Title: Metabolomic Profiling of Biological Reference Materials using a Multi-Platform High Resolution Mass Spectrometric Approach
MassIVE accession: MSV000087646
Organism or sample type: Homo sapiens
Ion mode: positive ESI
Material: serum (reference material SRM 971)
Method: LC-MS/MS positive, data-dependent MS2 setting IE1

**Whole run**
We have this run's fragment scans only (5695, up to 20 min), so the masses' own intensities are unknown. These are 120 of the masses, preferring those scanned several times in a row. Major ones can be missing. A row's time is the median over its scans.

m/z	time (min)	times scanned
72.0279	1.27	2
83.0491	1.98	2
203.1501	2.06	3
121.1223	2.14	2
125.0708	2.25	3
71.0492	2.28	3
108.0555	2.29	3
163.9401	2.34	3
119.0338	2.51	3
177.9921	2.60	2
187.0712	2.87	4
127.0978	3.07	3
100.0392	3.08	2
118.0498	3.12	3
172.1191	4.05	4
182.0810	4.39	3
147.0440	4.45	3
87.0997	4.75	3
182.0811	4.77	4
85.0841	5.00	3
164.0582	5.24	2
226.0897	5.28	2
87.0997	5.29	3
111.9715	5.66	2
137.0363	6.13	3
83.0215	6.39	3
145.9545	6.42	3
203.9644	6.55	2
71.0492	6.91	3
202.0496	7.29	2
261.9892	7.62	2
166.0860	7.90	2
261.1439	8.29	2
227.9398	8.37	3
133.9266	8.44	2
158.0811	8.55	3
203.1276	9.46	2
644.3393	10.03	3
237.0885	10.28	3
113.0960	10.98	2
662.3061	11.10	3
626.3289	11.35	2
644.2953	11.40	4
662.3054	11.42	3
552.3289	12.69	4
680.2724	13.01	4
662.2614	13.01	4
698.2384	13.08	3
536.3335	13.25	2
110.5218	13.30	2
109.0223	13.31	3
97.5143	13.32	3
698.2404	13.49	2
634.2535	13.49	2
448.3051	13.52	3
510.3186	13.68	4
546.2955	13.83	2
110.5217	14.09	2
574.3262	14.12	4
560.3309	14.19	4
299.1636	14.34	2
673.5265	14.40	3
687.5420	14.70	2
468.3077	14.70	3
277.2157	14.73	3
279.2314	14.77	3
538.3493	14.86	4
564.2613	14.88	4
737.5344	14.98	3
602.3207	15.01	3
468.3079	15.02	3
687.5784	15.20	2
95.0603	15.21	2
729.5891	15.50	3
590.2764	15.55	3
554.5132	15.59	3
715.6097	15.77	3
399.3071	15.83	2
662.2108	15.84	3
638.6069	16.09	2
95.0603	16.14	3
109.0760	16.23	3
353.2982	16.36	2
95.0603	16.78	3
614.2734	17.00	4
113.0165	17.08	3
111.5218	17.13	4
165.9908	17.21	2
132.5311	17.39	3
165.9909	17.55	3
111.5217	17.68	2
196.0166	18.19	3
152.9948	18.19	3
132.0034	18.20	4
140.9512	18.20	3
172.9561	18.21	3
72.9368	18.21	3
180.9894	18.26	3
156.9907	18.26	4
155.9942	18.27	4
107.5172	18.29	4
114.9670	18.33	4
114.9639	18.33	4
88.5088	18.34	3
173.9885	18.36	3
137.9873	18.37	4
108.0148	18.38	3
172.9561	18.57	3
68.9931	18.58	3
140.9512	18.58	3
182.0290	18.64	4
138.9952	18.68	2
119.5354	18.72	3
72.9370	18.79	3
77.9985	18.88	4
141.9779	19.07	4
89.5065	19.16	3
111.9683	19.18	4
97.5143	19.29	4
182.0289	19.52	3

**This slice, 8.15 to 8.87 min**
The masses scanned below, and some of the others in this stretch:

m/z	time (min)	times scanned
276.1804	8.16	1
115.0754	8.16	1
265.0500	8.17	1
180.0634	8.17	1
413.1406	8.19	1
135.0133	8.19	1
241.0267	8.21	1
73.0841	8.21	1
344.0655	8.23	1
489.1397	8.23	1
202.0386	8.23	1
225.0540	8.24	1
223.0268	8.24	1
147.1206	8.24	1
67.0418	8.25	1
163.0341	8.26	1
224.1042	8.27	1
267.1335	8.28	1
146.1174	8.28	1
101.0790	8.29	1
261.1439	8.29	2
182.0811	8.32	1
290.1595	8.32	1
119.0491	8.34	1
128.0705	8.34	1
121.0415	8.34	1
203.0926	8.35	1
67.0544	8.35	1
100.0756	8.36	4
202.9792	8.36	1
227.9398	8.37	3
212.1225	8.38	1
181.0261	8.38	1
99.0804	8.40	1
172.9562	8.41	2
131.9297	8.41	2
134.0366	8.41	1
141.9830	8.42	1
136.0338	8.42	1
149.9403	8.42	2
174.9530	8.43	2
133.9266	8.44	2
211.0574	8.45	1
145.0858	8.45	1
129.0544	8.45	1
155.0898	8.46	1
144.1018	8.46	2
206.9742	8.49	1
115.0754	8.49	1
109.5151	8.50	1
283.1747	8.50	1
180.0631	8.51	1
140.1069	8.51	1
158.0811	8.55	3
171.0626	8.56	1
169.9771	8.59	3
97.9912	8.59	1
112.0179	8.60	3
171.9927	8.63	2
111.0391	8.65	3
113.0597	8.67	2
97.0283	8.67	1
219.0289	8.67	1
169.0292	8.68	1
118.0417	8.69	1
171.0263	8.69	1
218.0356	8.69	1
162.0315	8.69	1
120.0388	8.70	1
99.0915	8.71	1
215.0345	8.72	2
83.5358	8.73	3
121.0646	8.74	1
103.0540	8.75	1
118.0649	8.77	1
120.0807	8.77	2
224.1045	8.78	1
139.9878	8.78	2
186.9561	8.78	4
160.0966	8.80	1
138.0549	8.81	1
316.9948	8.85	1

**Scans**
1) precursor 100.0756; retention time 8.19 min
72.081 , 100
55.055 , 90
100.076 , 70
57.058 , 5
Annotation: The ion is C5H10NO+.
Annotated peaks: m/z 100.076 precursor; m/z 72.081 C4H10N+; m/z 55.055 C4H7+

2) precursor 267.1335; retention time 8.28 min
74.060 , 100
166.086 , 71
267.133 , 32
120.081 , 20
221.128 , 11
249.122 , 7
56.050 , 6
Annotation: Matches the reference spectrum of H-Thr-Phe-OH. Formula C13H18N2O4, ion [M+H]+, structure OC(=O)C(Cc1ccccc1)NC(=O)C(N)C(C)O. Isomers are not excluded.
Annotated peaks: m/z 267.133 precursor; m/z 249.122 C13H17N2O3+; m/z 221.128 C12H17N2O2+; m/z 166.086 C9H12NO2+ (piece *NC(Cc1ccccc1)C(=O)O); m/z 120.081 C8H10N+ phenylalanine immonium; m/z 74.060 C3H8NO+; m/z 56.050 C3H6N+

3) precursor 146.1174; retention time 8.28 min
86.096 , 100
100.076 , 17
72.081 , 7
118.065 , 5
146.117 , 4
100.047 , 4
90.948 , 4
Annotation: The ion is C7H16NO2+.
Annotated peaks: m/z 146.117 precursor; m/z 100.076 C5H10NO+; m/z 86.096 C5H12N+; m/z 72.081 C4H10N+

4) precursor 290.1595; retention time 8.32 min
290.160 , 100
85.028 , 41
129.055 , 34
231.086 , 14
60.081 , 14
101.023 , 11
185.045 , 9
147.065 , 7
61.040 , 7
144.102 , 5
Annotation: Level 3: CAR 6:1;O2 | C13H23NO6 | [M+H]+.
Annotated peaks: m/z 290.160 precursor; m/z 231.086 C10H15O6+; m/z 147.065 C6H11O4+; m/z 144.102 C7H14NO2+; m/z 129.055 C6H9O3+; m/z 101.023 C4H5O3+; m/z 85.028 C4H5O2+; m/z 60.081 C3H10N+

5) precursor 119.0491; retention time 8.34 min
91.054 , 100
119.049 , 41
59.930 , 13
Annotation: The ion is C8H7O+. May be an in-source fragment.
Annotated peaks: m/z 119.049 precursor; m/z 91.054 C7H7+

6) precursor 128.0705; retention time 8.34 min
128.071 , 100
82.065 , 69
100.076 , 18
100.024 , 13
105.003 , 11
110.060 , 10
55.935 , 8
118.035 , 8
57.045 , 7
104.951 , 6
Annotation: The ion is C6H10NO2+.
Annotated peaks: m/z 128.071 precursor; m/z 110.060 C6H8NO+; m/z 100.076 C5H10NO+; m/z 82.065 C5H8N+

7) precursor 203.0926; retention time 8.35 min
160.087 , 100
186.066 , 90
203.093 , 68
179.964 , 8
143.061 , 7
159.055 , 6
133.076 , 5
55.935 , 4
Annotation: Ion C10H11N4O+, likely [M+H]+ of C10H10N4O; structure open.
Annotated peaks: m/z 203.093 precursor; m/z 186.066 C10H8N3O+; m/z 160.087 C9H10N3+; m/z 159.055 C9H7N2O+; m/z 143.061 C9H7N2+; m/z 133.076 C8H9N2+

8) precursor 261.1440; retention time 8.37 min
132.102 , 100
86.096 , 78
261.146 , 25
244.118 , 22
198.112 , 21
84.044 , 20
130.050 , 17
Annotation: [M+H]+ of gamma-Glutamylleucine (C11H20N2O5); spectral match. CC(C)CC(N=C(O)CCC(N)C(=O)O)C(=O)O No standard was run, so an isomer is possible.
Annotated peaks: m/z 261.146 precursor; m/z 244.118 C11H18NO5+; m/z 198.112 C10H16NO3+; m/z 132.102 C6H14NO2+; m/z 130.050 C5H8NO3+; m/z 86.096 C5H12N+; m/z 84.044 C4H6NO+

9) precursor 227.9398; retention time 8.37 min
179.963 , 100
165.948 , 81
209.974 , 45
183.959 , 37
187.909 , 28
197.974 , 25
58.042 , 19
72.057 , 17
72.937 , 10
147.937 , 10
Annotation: Reads as inorganic or metal-containing ion.

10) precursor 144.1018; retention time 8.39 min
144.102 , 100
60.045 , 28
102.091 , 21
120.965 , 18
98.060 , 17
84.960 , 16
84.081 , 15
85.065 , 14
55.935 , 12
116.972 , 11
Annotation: The ion is C7H14NO2+.
Annotated peaks: m/z 144.102 precursor; m/z 102.091 C5H12NO+; m/z 98.060 C5H8NO+; m/z 85.065 C5H9O+; m/z 84.081 C5H10N+; m/z 60.045 C2H6NO+

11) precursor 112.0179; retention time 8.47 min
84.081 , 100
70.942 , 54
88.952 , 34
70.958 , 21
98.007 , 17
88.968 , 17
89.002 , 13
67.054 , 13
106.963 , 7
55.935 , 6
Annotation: Reads as inorganic or metal-containing ion.

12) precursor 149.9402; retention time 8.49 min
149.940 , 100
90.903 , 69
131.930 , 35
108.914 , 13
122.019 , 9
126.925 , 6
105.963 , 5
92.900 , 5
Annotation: Reads as inorganic or metal-containing ion.

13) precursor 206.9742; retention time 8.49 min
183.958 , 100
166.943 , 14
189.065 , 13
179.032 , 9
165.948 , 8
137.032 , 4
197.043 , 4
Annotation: Reads as inorganic or metal-containing ion.

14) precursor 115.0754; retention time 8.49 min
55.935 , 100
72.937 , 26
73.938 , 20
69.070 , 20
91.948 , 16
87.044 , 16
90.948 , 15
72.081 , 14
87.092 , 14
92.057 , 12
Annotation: Ion C6H11O2+, likely [M+H]+ of C6H10O2; structure open. Much of the strong signal is not assigned to this ion.

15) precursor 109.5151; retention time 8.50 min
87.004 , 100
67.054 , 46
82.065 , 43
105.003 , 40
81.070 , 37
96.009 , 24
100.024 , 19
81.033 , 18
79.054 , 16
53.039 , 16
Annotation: No confident match or formula.

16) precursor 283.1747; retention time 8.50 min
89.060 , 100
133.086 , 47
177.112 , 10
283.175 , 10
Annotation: Putatively Hexaethylene glycol (C12H26O7, [M+H]+): OCCOCCOCCOCCOCCOCCO.
Annotated peaks: m/z 283.175 precursor; m/z 177.112 C8H17O4+ (piece *CCOCCOCCOCCO); m/z 133.086 C6H13O3+ (piece *CCOCCOCCO); m/z 89.060 C4H9O2+ (piece *CCOCCO)

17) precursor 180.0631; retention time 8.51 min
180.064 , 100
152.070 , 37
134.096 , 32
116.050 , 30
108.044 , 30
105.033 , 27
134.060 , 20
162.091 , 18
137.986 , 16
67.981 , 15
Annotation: Ion formula probably C7H11NNaO3+. Another ion of the same compound would help confirm this.

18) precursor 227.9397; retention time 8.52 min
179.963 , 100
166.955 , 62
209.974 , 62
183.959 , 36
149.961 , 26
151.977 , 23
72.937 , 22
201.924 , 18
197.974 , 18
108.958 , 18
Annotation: Reads as inorganic or metal-containing ion.

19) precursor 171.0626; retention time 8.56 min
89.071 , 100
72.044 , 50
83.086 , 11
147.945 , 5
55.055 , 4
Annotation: Ion formula probably C6H12NaO4+.

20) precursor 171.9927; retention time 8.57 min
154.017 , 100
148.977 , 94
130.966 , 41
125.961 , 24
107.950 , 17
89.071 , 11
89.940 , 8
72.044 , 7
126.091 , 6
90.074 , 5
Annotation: Reads as inorganic or metal-containing ion.

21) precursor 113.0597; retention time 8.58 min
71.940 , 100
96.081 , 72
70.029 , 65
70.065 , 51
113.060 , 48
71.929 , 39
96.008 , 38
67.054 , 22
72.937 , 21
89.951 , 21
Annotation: Mass differences fit CH2O2 to 67.054. Small ions: 70.029 C3H4NO+, 67.054 C5H7+.

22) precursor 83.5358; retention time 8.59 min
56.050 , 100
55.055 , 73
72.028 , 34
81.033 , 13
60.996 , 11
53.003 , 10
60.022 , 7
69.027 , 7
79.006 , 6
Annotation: No confident match or formula.

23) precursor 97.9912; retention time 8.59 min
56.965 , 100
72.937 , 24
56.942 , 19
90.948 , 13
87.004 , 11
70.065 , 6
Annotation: Reads as inorganic or metal-containing ion.

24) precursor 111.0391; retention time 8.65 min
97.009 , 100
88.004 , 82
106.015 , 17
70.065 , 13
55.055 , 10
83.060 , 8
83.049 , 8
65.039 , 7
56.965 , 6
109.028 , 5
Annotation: Unassigned.

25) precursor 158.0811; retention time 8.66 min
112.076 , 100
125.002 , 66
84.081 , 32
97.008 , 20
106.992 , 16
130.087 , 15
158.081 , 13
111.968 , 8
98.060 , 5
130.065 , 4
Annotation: The ion is C7H12NO3+.
Annotated peaks: m/z 158.081 precursor; m/z 130.087 C6H12NO2+; m/z 112.076 C6H10NO+; m/z 98.060 C5H8NO+; m/z 84.081 C5H10N+

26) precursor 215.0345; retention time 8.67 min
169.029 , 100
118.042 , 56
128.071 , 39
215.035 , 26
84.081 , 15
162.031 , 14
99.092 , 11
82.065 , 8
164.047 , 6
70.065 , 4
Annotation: Ion C6H13Cl2N2O2+, likely [M+H]+ of C6H12Cl2N2O2; structure open. Class: Carboxylic acids and derivatives.
Annotated peaks: m/z 215.035 precursor; m/z 169.029 C5H11Cl2N2+; m/z 164.047 C6H11ClNO2+; m/z 118.042 C5H9ClN+; m/z 99.092 C5H11N2+; m/z 84.081 C5H10N+; m/z 82.065 C5H8N+; m/z 70.065 C4H8N+
Candidates for C6H12Cl2N2O2 [M+H]+, with the chance of each: 2,6-bis(chloroamino)hexanoic acid, O=C(O)C(CCCCNCl)NCl, p=0.53; 2-amino-6-(dichloroamino)hexanoic acid, NC(CCCCN(Cl)Cl)C(=O)O, p=0.16; something else, p=0.31

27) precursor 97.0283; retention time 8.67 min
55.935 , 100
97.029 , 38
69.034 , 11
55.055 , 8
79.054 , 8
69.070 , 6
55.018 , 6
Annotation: Ion formula probably C5H5O2+.

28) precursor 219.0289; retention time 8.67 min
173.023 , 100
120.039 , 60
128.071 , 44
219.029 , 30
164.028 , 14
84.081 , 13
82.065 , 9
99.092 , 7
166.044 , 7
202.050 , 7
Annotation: Ion formula probably C9H9ClN2NaO+. Another ion of the same compound would help confirm this. Much of the strong signal is not assigned to this ion.

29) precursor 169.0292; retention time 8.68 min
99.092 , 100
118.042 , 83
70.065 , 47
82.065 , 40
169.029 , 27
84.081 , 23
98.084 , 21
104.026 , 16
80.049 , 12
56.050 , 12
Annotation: The ion is C5H11Cl2N2+. May be an in-source fragment.
Annotated peaks: m/z 169.029 precursor; m/z 118.042 C5H9ClN+; m/z 104.026 C4H7ClN+; m/z 99.092 C5H11N2+; m/z 84.081 C5H10N+; m/z 82.065 C5H8N+; m/z 70.065 C4H8N+; m/z 56.050 C3H6N+

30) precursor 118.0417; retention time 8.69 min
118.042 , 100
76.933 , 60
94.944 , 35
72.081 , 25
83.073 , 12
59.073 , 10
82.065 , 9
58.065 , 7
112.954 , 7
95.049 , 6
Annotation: The ion is C5H9ClN+. May be an in-source fragment.

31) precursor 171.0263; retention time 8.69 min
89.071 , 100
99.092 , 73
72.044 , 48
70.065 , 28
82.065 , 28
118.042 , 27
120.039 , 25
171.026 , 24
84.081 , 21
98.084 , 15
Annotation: The ion is C5H11Cl2N2+. What was isolated is the M+2 isotope of that ion.

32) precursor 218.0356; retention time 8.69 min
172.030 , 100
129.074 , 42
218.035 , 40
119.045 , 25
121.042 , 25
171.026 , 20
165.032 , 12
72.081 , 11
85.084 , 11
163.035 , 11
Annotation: Mass differences fit CH2O2 to 172.030.

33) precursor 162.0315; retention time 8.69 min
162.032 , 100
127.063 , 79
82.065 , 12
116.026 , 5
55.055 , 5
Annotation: Ion formula probably C6H9ClNO2+. May be an in-source fragment.
Annotated peaks: m/z 162.032 precursor; m/z 116.026 C5H7ClN+; m/z 82.065 C5H8N+; m/z 55.055 C4H7+

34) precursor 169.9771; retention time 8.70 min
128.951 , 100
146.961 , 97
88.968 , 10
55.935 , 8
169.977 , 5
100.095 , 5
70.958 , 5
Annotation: Reads as inorganic or metal-containing ion.

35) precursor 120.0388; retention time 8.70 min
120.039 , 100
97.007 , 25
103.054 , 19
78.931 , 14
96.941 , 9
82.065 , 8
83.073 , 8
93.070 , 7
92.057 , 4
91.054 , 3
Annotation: Unassigned.

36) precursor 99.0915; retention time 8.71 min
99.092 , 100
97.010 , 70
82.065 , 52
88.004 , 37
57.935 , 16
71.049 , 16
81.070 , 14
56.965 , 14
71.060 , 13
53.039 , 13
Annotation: Ion C5H11N2+, likely [M+H]+ of C5H10N2; structure open.

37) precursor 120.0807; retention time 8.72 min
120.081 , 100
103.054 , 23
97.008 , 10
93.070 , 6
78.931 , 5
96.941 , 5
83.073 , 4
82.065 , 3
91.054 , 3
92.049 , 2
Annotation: The ion is C8H10N+.
Annotated peaks: m/z 120.081 precursor; m/z 103.054 C8H7+; m/z 93.070 C7H9+; m/z 92.049 C6H6N+; m/z 91.054 C7H7+; m/z 82.065 C5H8N+

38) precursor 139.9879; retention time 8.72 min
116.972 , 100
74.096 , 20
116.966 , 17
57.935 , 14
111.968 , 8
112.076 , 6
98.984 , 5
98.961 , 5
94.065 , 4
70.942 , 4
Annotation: Reads as inorganic or metal-containing ion.

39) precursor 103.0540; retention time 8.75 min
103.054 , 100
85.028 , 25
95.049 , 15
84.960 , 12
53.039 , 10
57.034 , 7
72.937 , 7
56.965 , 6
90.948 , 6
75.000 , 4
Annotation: The ion is C8H7+. A better scan would help confirm this.

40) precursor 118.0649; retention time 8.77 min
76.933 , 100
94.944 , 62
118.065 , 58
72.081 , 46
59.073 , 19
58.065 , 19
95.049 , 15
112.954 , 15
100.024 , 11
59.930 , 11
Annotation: The ion is C8H8N+.

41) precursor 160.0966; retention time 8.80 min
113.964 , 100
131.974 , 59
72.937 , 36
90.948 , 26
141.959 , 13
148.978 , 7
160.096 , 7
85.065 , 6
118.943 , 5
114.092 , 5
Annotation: The ion is C7H14NO3+. A better scan would help confirm this. Much of the strong signal is not assigned to this ion.

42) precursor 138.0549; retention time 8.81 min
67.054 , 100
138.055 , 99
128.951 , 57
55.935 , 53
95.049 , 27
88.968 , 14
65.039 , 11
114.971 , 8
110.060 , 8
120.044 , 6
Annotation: The ion is C7H8NO2+.
Annotated peaks: m/z 138.055 precursor; m/z 120.044 C7H6NO+; m/z 110.060 C6H8NO+; m/z 95.049 C6H7O+; m/z 67.054 C5H7+; m/z 65.039 C5H5+

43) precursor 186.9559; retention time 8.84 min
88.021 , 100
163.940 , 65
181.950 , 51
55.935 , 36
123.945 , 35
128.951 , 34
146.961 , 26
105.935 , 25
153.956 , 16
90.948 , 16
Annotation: Reads as inorganic or metal-containing ion.

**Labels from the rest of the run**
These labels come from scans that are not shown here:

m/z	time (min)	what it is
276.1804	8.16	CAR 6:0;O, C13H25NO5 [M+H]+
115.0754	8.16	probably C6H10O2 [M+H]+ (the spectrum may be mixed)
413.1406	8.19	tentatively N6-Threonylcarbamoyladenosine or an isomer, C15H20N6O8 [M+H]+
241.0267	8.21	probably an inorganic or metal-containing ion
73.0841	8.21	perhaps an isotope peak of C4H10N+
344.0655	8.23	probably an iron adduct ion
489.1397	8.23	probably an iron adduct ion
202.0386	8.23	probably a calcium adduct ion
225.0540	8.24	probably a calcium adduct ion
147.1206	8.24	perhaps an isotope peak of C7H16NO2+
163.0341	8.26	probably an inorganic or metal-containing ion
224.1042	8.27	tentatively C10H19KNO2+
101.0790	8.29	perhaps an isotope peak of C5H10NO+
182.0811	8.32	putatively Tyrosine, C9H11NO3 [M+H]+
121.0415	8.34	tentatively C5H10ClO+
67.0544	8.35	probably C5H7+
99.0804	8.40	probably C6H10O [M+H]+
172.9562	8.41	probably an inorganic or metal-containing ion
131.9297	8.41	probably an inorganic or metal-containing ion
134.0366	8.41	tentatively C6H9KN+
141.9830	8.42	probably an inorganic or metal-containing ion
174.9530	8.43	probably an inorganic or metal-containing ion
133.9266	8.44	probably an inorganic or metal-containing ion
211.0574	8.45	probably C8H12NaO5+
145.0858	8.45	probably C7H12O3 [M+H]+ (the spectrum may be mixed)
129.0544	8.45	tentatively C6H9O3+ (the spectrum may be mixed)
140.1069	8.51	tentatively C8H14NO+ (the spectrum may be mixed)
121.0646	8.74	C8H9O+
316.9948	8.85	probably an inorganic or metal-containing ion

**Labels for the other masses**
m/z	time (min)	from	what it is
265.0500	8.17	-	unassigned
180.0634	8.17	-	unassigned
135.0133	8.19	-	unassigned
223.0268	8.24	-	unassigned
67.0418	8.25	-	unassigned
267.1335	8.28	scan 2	putatively H-Thr-Phe-OH, C13H18N2O4 [M+H]+
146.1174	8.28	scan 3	C7H16NO2+
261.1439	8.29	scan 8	putatively gamma-Glutamylleucine or an isomer, C11H20N2O5 [M+H]+
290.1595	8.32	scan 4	CAR 6:1;O2, C13H23NO6 [M+H]+
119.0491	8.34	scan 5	C8H7O+
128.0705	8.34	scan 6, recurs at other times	C6H10NO2+ (perhaps background, or a peak's tail)
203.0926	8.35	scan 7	probably C10H10N4O [M+H]+
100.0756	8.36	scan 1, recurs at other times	C5H10NO+ (perhaps background, or a peak's tail)
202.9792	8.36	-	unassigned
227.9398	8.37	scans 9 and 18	probably an inorganic or metal-containing ion
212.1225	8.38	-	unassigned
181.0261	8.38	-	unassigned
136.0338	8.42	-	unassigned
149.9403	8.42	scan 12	probably an inorganic or metal-containing ion
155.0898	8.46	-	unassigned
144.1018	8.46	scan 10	C7H14NO2+
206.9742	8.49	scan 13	probably an inorganic or metal-containing ion
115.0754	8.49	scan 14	probably C6H10O2 [M+H]+ (the spectrum may be mixed)
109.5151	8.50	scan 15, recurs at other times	unassigned (perhaps background, or a peak's tail)
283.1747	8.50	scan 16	putatively Hexaethylene glycol, C12H26O7 [M+H]+, usually a lab contaminant
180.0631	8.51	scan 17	tentatively C7H11NNaO3+
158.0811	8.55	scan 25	C7H12NO3+
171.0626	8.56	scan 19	tentatively C6H12NaO4+
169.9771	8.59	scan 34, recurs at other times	probably an inorganic or metal-containing ion (perhaps background, or a peak's tail)
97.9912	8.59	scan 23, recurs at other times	probably an inorganic or metal-containing ion (perhaps background, or a peak's tail)
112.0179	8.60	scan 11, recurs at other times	probably an inorganic or metal-containing ion (perhaps background, or a peak's tail)
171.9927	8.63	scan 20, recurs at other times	probably an inorganic or metal-containing ion (perhaps background, or a peak's tail)
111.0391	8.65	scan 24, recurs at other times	unassigned (perhaps background, or a peak's tail)
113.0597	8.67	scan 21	unassigned
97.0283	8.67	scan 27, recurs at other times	tentatively C5H5O2+ (perhaps background, or a peak's tail)
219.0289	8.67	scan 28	tentatively C9H9ClN2NaO+ (the spectrum may be mixed)
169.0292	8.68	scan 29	C5H11Cl2N2+
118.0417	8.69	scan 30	probably C5H9ClN+
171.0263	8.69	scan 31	perhaps an isotope peak of C5H11Cl2N2+
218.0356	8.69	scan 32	unassigned
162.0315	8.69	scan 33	tentatively C6H9ClNO2+
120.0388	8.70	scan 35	unassigned
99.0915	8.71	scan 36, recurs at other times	probably C5H10N2 [M+H]+ (perhaps background, or a peak's tail)
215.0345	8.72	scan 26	probably C6H12Cl2N2O2 [M+H]+
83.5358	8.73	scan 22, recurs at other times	unassigned (perhaps background, or a peak's tail)
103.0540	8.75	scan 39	probably C8H7+
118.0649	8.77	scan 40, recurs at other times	probably C8H8N+ (perhaps background, or a peak's tail)
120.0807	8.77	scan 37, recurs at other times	C8H10N+ (perhaps background, or a peak's tail)
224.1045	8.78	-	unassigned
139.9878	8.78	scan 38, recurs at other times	probably an inorganic or metal-containing ion (perhaps background, or a peak's tail)
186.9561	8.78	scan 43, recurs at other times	probably an inorganic or metal-containing ion (perhaps background, or a peak's tail)
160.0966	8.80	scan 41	probably C7H14NO3+ (the spectrum may be mixed)
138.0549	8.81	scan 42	C7H8NO2+